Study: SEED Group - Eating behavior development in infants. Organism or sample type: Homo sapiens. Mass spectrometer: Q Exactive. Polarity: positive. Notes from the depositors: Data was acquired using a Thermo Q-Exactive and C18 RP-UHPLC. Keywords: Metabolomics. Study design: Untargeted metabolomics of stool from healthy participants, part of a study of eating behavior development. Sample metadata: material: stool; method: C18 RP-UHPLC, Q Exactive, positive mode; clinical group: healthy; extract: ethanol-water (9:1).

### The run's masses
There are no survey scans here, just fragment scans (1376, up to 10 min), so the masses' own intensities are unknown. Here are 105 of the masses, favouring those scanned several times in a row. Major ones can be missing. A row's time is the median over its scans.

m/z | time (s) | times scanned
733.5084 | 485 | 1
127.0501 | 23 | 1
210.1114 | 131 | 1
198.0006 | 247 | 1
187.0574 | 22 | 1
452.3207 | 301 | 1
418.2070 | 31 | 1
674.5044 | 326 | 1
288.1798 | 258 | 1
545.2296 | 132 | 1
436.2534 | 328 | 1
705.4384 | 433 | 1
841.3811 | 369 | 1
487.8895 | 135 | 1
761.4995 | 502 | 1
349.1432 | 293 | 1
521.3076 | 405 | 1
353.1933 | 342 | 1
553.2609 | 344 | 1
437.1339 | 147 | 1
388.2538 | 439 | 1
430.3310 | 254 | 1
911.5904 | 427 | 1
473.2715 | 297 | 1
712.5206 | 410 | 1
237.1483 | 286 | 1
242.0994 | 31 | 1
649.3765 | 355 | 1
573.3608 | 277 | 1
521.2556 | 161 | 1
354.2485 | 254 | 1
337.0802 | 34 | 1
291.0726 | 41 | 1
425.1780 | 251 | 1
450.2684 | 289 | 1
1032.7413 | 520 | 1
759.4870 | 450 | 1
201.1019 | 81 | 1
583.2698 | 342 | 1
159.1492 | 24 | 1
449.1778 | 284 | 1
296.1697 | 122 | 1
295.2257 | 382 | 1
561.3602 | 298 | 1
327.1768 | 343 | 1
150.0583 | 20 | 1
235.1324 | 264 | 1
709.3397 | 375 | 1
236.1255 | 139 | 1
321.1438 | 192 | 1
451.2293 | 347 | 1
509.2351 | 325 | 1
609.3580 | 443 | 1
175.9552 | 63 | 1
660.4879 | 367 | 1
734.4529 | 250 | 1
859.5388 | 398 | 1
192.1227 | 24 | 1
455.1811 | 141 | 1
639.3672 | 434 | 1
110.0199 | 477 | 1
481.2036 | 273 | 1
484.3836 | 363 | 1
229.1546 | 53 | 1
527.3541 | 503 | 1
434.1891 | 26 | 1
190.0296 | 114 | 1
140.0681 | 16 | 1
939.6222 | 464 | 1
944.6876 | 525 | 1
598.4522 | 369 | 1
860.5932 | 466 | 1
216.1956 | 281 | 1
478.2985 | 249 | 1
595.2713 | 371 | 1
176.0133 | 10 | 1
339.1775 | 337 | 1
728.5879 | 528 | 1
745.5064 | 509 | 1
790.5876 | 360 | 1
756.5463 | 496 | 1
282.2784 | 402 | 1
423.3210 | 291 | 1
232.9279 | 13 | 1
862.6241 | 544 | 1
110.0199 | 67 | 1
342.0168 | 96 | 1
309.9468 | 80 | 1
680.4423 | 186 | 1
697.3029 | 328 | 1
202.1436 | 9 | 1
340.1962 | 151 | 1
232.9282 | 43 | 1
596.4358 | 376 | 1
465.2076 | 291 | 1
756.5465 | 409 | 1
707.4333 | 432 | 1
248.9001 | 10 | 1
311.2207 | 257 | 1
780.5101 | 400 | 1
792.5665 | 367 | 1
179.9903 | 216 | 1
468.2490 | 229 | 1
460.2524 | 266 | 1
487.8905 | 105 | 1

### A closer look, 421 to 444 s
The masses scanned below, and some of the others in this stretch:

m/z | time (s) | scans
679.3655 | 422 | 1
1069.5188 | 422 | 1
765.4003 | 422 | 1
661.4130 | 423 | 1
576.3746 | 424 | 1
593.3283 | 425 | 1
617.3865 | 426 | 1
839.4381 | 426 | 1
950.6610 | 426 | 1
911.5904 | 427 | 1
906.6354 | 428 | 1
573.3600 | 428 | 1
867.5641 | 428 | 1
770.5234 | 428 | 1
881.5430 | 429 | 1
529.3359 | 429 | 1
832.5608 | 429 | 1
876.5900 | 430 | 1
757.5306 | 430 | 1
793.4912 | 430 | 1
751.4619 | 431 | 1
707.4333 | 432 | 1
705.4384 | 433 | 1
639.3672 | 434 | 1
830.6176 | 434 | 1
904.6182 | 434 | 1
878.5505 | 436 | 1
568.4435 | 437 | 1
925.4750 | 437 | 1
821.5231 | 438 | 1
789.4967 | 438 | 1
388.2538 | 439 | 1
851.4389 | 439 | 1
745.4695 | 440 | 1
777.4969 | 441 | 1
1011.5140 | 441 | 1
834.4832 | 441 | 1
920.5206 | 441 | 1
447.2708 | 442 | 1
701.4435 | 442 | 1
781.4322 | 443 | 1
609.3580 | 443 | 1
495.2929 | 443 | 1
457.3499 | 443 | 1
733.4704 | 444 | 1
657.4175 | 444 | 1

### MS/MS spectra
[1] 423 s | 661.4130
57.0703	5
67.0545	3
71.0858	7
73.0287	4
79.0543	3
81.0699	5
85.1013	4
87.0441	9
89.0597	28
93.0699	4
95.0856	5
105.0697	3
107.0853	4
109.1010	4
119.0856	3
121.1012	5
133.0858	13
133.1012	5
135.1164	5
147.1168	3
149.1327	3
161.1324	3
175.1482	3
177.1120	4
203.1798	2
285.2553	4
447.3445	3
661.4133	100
Ion formula probably C32H62NaO12+. This ion alone may not settle the call. (p = 0.54).
Peak formulas, by exact mass:
  661.4133 = C32H62NaO12+ precursor
  447.3445 = C26H48NaO4+
  203.1798 = C15H23+
  177.1120 = C8H17O4+
  175.1482 = C13H19+
  161.1324 = C12H17+
  149.1327 = C11H17+
  147.1168 = C11H15+
  135.1164 = C10H15+
  121.1012 = C9H13+
  119.0856 = C9H11+
  109.1010 = C8H13+
  107.0853 = C8H11+
  105.0697 = C8H9+
  95.0856 = C7H11+
  93.0699 = C7H9+
  89.0597 = C4H9O2+
  87.0441 = C4H7O2+
  85.1013 = C6H13+
  81.0699 = C6H9+
  79.0543 = C6H7+
  73.0287 = C3H5O2+
  71.0858 = C5H11+
  67.0545 = C5H7+
  57.0703 = C4H9+

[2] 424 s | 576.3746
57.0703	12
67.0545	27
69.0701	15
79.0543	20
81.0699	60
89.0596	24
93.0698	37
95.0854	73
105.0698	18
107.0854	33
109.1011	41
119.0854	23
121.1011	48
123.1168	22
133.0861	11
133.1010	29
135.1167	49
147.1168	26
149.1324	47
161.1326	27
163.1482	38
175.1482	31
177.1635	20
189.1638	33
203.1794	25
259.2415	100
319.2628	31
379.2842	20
Ion C29H54NO10+, likely [M+NH4]+ of C29H50O10; structure open. (p = 0.77).
Peak formulas, by exact mass:
  379.2842 = C23H39O4+ loss of C6H15NO6
  319.2628 = C21H35O2+
  259.2415 = C19H31+
  203.1794 = C15H23+
  189.1638 = C14H21+
  177.1635 = C13H21+
  175.1482 = C13H19+
  163.1482 = C12H19+
  161.1326 = C12H17+
  149.1324 = C11H17+
  147.1168 = C11H15+
  135.1167 = C10H15+
  123.1168 = C9H15+
  121.1011 = C9H13+
  119.0854 = C9H11+
  109.1011 = C8H13+
  107.0854 = C8H11+
  105.0698 = C8H9+
  95.0854 = C7H11+
  93.0698 = C7H9+
  89.0596 = C4H9O2+
  81.0699 = C6H9+
  79.0543 = C6H7+
  69.0701 = C5H9+
  67.0545 = C5H7+
  57.0703 = C4H9+

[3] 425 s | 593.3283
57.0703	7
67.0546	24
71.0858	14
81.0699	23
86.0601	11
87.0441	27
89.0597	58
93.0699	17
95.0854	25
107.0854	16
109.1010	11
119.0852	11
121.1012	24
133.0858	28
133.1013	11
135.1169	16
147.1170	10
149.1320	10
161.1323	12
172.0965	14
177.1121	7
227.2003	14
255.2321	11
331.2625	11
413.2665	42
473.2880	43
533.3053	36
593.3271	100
Neutral losses: C6H12O6 to 413.2665. Small ions: 161.1323 C12H17+, 149.1320 C11H17+, 147.1170 C11H15+, 135.1169 C10H15+, 121.1012 C9H13+, 119.0852 C9H11+, 109.1010 C8H13+, 107.0854 C8H11+, 95.0854 C7H11+, 93.0699 C7H9+, 89.0597 C4H9O2+, 87.0441 C4H7O2+, 86.0601 C4H8NO+, 81.0699 C6H9+, 71.0858 C5H11+, 67.0546 C5H7+, 57.0703 C4H9+. Often a marker: 89.0597 (polyethylene glycol unit); isomers are possible.

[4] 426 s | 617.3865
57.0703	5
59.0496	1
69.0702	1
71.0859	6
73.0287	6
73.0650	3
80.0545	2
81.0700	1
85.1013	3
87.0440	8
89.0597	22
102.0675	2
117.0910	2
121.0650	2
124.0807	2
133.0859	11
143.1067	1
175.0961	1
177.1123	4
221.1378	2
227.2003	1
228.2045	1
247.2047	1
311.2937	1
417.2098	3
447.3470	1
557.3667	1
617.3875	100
Ion C30H58NaO11+, likely [M+Na]+ of C30H58O11; structure open. (p = 0.80).
Candidates for C30H58O11 [M+Na]+, with the chance of each:
  CCCCCCCCCCCC(=O)OCCOCCOCCOCCOCCOCCOCCOCCOC(C)=O, p=0.26
  not listed, p=0.74
Peak formulas, by exact mass:
  617.3875 = C30H58NaO11+ precursor
  557.3667 = C28H54NaO9+ loss of C2H4O2
  447.3470 = C28H47O4+
  417.2098 = C18H34NaO9+
  227.2003 = C14H27O2+
  221.1378 = C10H21O5+
  177.1123 = C8H17O4+
  143.1067 = C8H15O2+
  121.0650 = C8H9O+
  117.0910 = C6H13O2+
  89.0597 = C4H9O2+
  87.0440 = C4H7O2+
  85.1013 = C6H13+
  81.0700 = C6H9+
  73.0650 = C4H9O+
  73.0287 = C3H5O2+
  71.0859 = C5H11+
  57.0703 = C4H9+

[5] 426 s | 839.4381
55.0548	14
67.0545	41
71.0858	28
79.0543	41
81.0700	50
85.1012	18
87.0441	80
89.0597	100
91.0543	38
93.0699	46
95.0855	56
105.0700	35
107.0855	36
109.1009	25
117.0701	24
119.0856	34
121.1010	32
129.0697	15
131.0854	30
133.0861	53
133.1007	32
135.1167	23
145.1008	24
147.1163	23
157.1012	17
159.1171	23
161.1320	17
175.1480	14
Small ions: 161.1320 C12H17+, 159.1171 C12H15+, 157.1012 C12H13+, 147.1163 C11H15+, 145.1008 C11H13+, 135.1167 C10H15+, 131.0854 C10H11+, 129.0697 C10H9+, 121.1010 C9H13+, 119.0856 C9H11+, 117.0701 C9H9+, 109.1009 C8H13+, 107.0855 C8H11+, 105.0700 C8H9+, 95.0855 C7H11+, 93.0699 C7H9+, 91.0543 C7H7+, 89.0597 C4H9O2+, 87.0441 C4H7O2+, 85.1012 C6H13+, 81.0700 C6H9+, 79.0543 C6H7+, 71.0858 C5H11+, 67.0545 C5H7+, 55.0548 C4H7+. Often a marker: 91.0543 (benzyl or tropylium), 89.0597 (polyethylene glycol unit); isomers are possible.

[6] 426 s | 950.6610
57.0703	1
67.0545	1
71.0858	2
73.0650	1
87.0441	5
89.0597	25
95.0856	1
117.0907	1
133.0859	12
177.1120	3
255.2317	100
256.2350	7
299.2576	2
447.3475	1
Likely CCCCCCCCCCCCCC(=O)OCCOCCOCCOCCOCCOCCOCCOCCOCCOCCOCCOCCOCCOCCOCCOCCO or a close isomer (C46H92O18, [M+NH4]+). (p = 0.75). Class: Fatty Acyls.
Peak formulas, by exact mass:
  255.2317 = C16H31O2+
  89.0597 = C4H9O2+
  87.0441 = C4H7O2+

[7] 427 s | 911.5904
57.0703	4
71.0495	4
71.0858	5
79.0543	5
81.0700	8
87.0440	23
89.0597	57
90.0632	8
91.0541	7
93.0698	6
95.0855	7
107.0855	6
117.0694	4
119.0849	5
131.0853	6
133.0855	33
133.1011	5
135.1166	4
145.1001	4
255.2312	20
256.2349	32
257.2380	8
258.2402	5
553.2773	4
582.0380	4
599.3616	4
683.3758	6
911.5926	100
Likely CCCCCCCCCCCCCC(=O)OCCOCCOCCOCCOCCOCCOCCOCCOCCOCCOCCOCCOCCOCCOCCO or a close isomer (C44H88O17, [M+Na]+). (p = 0.73). Class: Fatty Acyls. This ion alone may not settle the call.
Peak formulas, by exact mass:
  911.5926 = C44H88NaO17+ precursor
  599.3616 = C28H55O13+
  255.2312 = C16H31O2+
  145.1001 = C11H13+
  135.1166 = C10H15+
  131.0853 = C10H11+
  119.0849 = C9H11+
  117.0694 = C9H9+
  107.0855 = C8H11+
  95.0855 = C7H11+
  93.0698 = C7H9+
  91.0541 = C7H7+
  89.0597 = C4H9O2+
  87.0440 = C4H7O2+
  81.0700 = C6H9+
  79.0543 = C6H7+
  71.0858 = C5H11+
  71.0495 = C4H7O+
  57.0703 = C4H9+

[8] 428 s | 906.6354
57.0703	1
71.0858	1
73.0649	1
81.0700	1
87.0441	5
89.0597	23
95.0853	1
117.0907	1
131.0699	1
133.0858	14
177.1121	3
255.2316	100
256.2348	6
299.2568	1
Appears at about the same time as scan 7, and the two masses fit one molecule, C44H88O17, as [M+Na]+ there and [M+NH4]+ here. Likely CCCCCCCCCCCCCC(=O)OCCOCCOCCOCCOCCOCCOCCOCCOCCOCCOCCOCCOCCOCCOCCO or a close isomer (C44H88O17, [M+NH4]+). (p = 0.77). Class: Fatty Acyls.
Peak formulas, by exact mass:
  255.2316 = C16H31O2+
  89.0597 = C4H9O2+
  87.0441 = C4H7O2+

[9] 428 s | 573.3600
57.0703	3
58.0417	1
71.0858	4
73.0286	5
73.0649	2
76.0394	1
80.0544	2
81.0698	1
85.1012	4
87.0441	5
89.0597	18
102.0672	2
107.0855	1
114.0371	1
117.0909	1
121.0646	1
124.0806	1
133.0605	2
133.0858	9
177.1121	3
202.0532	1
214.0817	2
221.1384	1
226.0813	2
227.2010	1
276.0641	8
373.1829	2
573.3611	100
Ion C28H54NaO10+, likely [M+Na]+ of C28H54O10; structure open. (p = 0.80).
Peak formulas, by exact mass:
  573.3611 = C28H54NaO10+ precursor
  373.1829 = C16H30NaO8+
  227.2010 = C14H27O2+
  221.1384 = C10H21O5+
  177.1121 = C8H17O4+
  121.0646 = C8H9O+
  117.0909 = C6H13O2+
  107.0855 = C8H11+
  89.0597 = C4H9O2+
  87.0441 = C4H7O2+
  85.1012 = C6H13+
  81.0698 = C6H9+
  73.0649 = C4H9O+
  73.0286 = C3H5O2+
  71.0858 = C5H11+
  57.0703 = C4H9+

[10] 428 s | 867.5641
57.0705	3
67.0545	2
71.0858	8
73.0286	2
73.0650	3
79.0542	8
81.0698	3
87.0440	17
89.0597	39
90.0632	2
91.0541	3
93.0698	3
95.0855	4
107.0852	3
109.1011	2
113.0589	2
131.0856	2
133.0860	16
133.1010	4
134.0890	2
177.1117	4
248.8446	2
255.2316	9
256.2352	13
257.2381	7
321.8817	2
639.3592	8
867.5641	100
[M+Na]+ of C42H84O16; a weak lead is CCCCCCCCCCCCCC(=O)OCCOCCOCCOCCOCCOCCOCCOCCOCCOCCOCCOCCOCCOCCO or something close to it. This ion alone may not settle the call. (p = 0.56).
Peak formulas, by exact mass:
  867.5641 = C42H84NaO16+ precursor
  255.2316 = C16H31O2+
  177.1117 = C8H17O4+
  131.0856 = C10H11+
  113.0589 = C6H9O2+
  109.1011 = C8H13+
  107.0852 = C8H11+
  95.0855 = C7H11+
  93.0698 = C7H9+
  91.0541 = C7H7+
  89.0597 = C4H9O2+
  87.0440 = C4H7O2+
  81.0698 = C6H9+
  79.0542 = C6H7+
  73.0650 = C4H9O+
  73.0286 = C3H5O2+
  71.0858 = C5H11+
  67.0545 = C5H7+
  57.0705 = C4H9+

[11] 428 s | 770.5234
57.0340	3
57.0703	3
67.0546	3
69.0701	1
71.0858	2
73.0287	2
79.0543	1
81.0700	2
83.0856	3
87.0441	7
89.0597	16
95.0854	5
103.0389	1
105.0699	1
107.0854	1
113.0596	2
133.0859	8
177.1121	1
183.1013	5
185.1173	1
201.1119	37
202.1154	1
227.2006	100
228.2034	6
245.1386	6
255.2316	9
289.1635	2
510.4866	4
Small ions: 89.0597 C4H9O2+, 87.0441 C4H7O2+. Often a marker: 89.0597 (polyethylene glycol unit); isomers are possible.

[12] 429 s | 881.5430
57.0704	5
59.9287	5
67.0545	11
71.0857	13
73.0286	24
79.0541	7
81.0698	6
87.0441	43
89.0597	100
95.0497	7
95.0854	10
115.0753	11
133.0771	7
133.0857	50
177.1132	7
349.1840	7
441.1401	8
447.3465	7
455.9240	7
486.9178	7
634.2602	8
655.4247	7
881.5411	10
Small ions: 115.0753 C6H11O2+, 95.0854 C7H11+, 95.0497 C6H7O+, 89.0597 C4H9O2+, 87.0441 C4H7O2+, 81.0698 C6H9+, 79.0541 C6H7+, 73.0286 C3H5O2+, 71.0857 C5H11+, 67.0545 C5H7+, 57.0704 C4H9+. Often a marker: 89.0597 (polyethylene glycol unit); isomers are possible.

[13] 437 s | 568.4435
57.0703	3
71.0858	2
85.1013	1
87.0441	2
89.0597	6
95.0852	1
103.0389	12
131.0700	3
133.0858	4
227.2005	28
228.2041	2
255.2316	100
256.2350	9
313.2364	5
Ion C29H62NO9+, likely [M+NH4]+ of C29H58O9; structure open. (p = 0.78).
Candidates for C29H58O9 [M+NH4]+, with the chance of each:
  CCCCCCCCCCCC(=O)OCCOCCOCCOCCOCCOCCOCCOC(C)C, p=0.44
  not listed, p=0.56
Peak formulas, by exact mass:
  255.2316 = C16H31O2+
  227.2005 = C14H27O2+
  103.0389 = C4H7O3+
  89.0597 = C4H9O2+

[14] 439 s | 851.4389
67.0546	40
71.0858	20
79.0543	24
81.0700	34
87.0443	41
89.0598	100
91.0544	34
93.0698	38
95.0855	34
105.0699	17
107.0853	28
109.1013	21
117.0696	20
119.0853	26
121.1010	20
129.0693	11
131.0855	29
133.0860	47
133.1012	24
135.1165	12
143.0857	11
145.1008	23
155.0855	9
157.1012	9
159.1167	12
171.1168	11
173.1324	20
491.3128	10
Small ions: 173.1324 C13H17+, 171.1168 C13H15+, 159.1167 C12H15+, 157.1012 C12H13+, 155.0855 C12H11+, 145.1008 C11H13+, 143.0857 C11H11+, 135.1165 C10H15+, 131.0855 C10H11+, 129.0693 C10H9+, 121.1010 C9H13+, 119.0853 C9H11+, 117.0696 C9H9+, 109.1013 C8H13+, 107.0853 C8H11+, 105.0699 C8H9+, 95.0855 C7H11+, 93.0698 C7H9+, 91.0544 C7H7+, 89.0598 C4H9O2+, 87.0443 C4H7O2+, 81.0700 C6H9+, 79.0543 C6H7+, 71.0858 C5H11+, 67.0546 C5H7+. Often a marker: 91.0544 (benzyl or tropylium), 89.0598 (polyethylene glycol unit); isomers are possible.

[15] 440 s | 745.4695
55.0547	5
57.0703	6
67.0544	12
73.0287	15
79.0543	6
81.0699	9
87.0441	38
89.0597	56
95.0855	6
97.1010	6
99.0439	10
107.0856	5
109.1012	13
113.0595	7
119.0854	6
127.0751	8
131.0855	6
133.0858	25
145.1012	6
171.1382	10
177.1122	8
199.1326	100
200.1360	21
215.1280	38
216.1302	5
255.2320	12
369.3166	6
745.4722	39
Ion formula probably C37H70NaO13+. This ion alone may not settle the call. (p = 0.65).
Peak formulas, by exact mass:
  745.4722 = C37H70NaO13+ precursor
  369.3166 = C26H41O+
  255.2320 = C16H31O2+
  215.1280 = C11H19O4+
  199.1326 = C11H19O3+
  177.1122 = C8H17O4+
  171.1382 = C10H19O2+
  145.1012 = C11H13+
  131.0855 = C10H11+
  127.0751 = C7H11O2+
  119.0854 = C9H11+
  113.0595 = C6H9O2+
  109.1012 = C8H13+
  107.0856 = C8H11+
  99.0439 = C5H7O2+
  97.1010 = C7H13+
  95.0855 = C7H11+
  89.0597 = C4H9O2+
  87.0441 = C4H7O2+
  81.0699 = C6H9+
  79.0543 = C6H7+
  73.0287 = C3H5O2+
  67.0544 = C5H7+
  57.0703 = C4H9+
  55.0547 = C4H7+

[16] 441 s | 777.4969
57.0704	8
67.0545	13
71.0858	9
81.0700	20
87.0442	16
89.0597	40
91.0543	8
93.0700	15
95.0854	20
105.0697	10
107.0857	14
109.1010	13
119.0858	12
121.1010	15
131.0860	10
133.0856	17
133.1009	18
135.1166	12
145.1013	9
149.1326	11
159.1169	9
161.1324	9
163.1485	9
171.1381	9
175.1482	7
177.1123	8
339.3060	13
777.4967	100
Ion C38H74NaO14+, likely [M+Na]+ of C38H74O14; structure open. This ion alone may not settle the call. (p = 0.76).
Peak formulas, by exact mass:
  777.4967 = C38H74NaO14+ precursor
  339.3060 = C25H39+
  177.1123 = C8H17O4+
  175.1482 = C13H19+
  171.1381 = C10H19O2+
  163.1485 = C12H19+
  161.1324 = C12H17+
  159.1169 = C12H15+
  149.1326 = C11H17+
  145.1013 = C11H13+
  135.1166 = C10H15+
  131.0860 = C10H11+
  121.1010 = C9H13+
  119.0858 = C9H11+
  109.1010 = C8H13+
  107.0857 = C8H11+
  105.0697 = C8H9+
  95.0854 = C7H11+
  93.0700 = C7H9+
  91.0543 = C7H7+
  89.0597 = C4H9O2+
  87.0442 = C4H7O2+
  81.0700 = C6H9+
  71.0858 = C5H11+
  67.0545 = C5H7+
  57.0704 = C4H9+

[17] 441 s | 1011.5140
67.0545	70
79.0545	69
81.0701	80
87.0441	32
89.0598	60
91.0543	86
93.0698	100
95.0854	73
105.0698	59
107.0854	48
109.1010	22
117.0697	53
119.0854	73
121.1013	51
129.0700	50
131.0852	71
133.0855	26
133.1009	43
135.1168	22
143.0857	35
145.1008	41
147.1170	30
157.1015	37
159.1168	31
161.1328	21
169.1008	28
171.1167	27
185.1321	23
Ion formula probably C49H80NaO20+. This ion alone may not settle the call. (p = 0.75).
Peak formulas, by exact mass:
  185.1321 = C14H17+
  171.1167 = C13H15+
  169.1008 = C13H13+
  161.1328 = C12H17+
  159.1168 = C12H15+
  157.1015 = C12H13+
  147.1170 = C11H15+
  145.1008 = C11H13+
  143.0857 = C11H11+
  135.1168 = C10H15+
  131.0852 = C10H11+
  129.0700 = C10H9+
  121.1013 = C9H13+
  119.0854 = C9H11+
  117.0697 = C9H9+
  109.1010 = C8H13+
  107.0854 = C8H11+
  105.0698 = C8H9+
  95.0854 = C7H11+
  93.0698 = C7H9+
  91.0543 = C7H7+
  89.0598 = C4H9O2+
  87.0441 = C4H7O2+
  81.0701 = C6H9+
  79.0545 = C6H7+
  67.0545 = C5H7+

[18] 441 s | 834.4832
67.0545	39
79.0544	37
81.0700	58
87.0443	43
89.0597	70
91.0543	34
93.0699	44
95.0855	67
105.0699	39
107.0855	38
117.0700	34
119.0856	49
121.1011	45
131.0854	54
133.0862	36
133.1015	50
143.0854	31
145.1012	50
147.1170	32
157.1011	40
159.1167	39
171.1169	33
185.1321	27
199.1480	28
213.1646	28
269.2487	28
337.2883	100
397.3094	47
Small ions: 171.1169 C13H15+, 159.1167 C12H15+, 157.1011 C12H13+, 147.1170 C11H15+, 145.1012 C11H13+, 143.0854 C11H11+, 131.0854 C10H11+, 121.1011 C9H13+, 119.0856 C9H11+, 117.0700 C9H9+, 107.0855 C8H11+, 105.0699 C8H9+, 95.0855 C7H11+, 93.0699 C7H9+, 91.0543 C7H7+, 89.0597 C4H9O2+, 87.0443 C4H7O2+, 81.0700 C6H9+, 79.0544 C6H7+, 67.0545 C5H7+. Often a marker: 91.0543 (benzyl or tropylium), 89.0597 (polyethylene glycol unit); isomers are possible.

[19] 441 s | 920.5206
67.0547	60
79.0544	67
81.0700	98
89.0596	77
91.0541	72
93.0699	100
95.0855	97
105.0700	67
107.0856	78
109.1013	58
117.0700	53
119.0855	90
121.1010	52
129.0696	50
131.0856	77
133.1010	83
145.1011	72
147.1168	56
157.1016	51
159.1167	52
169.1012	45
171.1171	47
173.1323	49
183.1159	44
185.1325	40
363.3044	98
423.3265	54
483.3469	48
Ion formula probably C45H78NO18+. (p = 0.56).
Peak formulas, by exact mass:
  483.3469 = C31H47O4+
  423.3265 = C29H43O2+
  363.3044 = C27H39+
  185.1325 = C14H17+
  183.1159 = C14H15+
  173.1323 = C13H17+
  171.1171 = C13H15+
  169.1012 = C13H13+
  159.1167 = C12H15+
  157.1016 = C12H13+
  147.1168 = C11H15+
  145.1011 = C11H13+
  131.0856 = C10H11+
  129.0696 = C10H9+
  121.1010 = C9H13+
  119.0855 = C9H11+
  117.0700 = C9H9+
  109.1013 = C8H13+
  107.0856 = C8H11+
  105.0700 = C8H9+
  95.0855 = C7H11+
  93.0699 = C7H9+
  91.0541 = C7H7+
  89.0596 = C4H9O2+
  81.0700 = C6H9+
  79.0544 = C6H7+
  67.0547 = C5H7+

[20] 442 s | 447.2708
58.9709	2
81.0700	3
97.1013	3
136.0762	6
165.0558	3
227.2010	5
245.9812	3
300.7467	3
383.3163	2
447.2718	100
Ion formula probably C24H40NaO6+. A better scan would help confirm this.

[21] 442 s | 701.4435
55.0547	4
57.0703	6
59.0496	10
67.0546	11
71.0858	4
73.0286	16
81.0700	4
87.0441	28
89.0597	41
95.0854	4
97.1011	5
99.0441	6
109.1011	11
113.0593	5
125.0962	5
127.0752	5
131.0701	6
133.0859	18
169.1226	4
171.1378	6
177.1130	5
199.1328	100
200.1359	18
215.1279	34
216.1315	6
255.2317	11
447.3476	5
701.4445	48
Ion C35H66NaO12+, likely [M+Na]+ of C35H66O12; structure open. This ion alone may not settle the call. (p = 0.77).
Peak formulas, by exact mass:
  701.4445 = C35H66NaO12+ precursor
  255.2317 = C16H31O2+
  215.1279 = C11H19O4+
  199.1328 = C11H19O3+
  177.1130 = C8H17O4+
  171.1378 = C10H19O2+
  169.1226 = C10H17O2+
  131.0701 = C6H11O3+
  127.0752 = C7H11O2+
  125.0962 = C8H13O+
  113.0593 = C6H9O2+
  109.1011 = C8H13+
  99.0441 = C5H7O2+
  97.1011 = C7H13+
  89.0597 = C4H9O2+
  87.0441 = C4H7O2+
  81.0700 = C6H9+
  73.0286 = C3H5O2+
  67.0546 = C5H7+
  59.0496 = C3H7O+
  57.0703 = C4H9+

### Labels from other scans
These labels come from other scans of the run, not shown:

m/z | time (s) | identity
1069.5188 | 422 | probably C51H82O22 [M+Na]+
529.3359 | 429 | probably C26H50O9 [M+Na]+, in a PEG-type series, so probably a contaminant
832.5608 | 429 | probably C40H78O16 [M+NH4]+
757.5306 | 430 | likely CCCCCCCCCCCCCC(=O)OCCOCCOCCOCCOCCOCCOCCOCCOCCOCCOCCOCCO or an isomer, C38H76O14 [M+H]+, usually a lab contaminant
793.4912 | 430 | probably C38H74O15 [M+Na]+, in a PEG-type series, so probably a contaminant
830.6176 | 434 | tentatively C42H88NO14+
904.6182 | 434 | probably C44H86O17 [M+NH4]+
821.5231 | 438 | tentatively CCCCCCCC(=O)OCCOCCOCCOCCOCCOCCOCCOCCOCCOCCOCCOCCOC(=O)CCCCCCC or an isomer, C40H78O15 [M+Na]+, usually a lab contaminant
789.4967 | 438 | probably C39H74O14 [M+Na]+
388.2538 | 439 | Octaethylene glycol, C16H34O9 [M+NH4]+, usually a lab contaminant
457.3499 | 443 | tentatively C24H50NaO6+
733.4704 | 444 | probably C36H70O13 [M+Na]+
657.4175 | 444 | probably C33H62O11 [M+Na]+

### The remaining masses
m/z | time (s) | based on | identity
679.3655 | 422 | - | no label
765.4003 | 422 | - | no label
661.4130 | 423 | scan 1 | tentatively C32H62NaO12+, in a PEG-type series, so probably a contaminant
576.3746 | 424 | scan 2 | probably C29H50O10 [M+NH4]+
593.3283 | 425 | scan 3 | no label
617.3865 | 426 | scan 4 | probably C30H58O11 [M+Na]+, in a PEG-type series, so probably a contaminant
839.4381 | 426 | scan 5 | no label
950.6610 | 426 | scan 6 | likely CCCCCCCCCCCCCC(=O)OCCOCCOCCOCCOCCOCCOCCOCCOCCOCCOCCOCCOCCOCCOCCOCCO or an isomer, C46H92O18 [M+NH4]+, usually a lab contaminant
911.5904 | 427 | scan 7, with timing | probably [M+Na]+ of the molecule that gives 906.6354 (C44H88O17), usually a lab contaminant
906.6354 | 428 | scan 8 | likely CCCCCCCCCCCCCC(=O)OCCOCCOCCOCCOCCOCCOCCOCCOCCOCCOCCOCCOCCOCCOCCO or an isomer, C44H88O17 [M+NH4]+, usually a lab contaminant
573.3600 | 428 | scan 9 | probably C28H54O10 [M+Na]+, in a PEG-type series, so probably a contaminant
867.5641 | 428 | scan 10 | tentatively CCCCCCCCCCCCCC(=O)OCCOCCOCCOCCOCCOCCOCCOCCOCCOCCOCCOCCOCCOCCO or an isomer, C42H84O16 [M+Na]+, usually a lab contaminant
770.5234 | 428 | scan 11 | no label
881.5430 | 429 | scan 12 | no label
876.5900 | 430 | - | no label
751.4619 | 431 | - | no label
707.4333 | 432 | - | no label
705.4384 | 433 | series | probably an ethoxylated polymer, in a series 44.026 Da apart in neutral mass
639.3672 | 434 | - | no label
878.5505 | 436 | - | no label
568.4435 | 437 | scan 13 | probably C29H58O9 [M+NH4]+
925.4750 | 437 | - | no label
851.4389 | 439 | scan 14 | no label
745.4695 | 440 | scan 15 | tentatively C37H70NaO13+
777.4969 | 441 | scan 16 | probably C38H74O14 [M+Na]+
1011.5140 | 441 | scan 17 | tentatively C49H80NaO20+
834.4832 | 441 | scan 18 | no label
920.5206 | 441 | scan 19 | tentatively C45H78NO18+
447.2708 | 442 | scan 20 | tentatively C24H40NaO6+
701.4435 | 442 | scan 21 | probably C35H66O12 [M+Na]+
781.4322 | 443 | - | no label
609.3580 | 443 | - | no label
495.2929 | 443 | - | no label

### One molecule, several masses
- At 428 s, 2 masses probably come from one molecule, likely CCCCCCCCCCCCCC(=O)OCCOCCOCCOCCOCCOCCOCCOCCOCCOCCOCCOCCOCCOCCOCCO or an isomer (C44H88O17), usually a lab contaminant: 906.6354 [M+NH4]+ and 911.5904 [M+Na]+.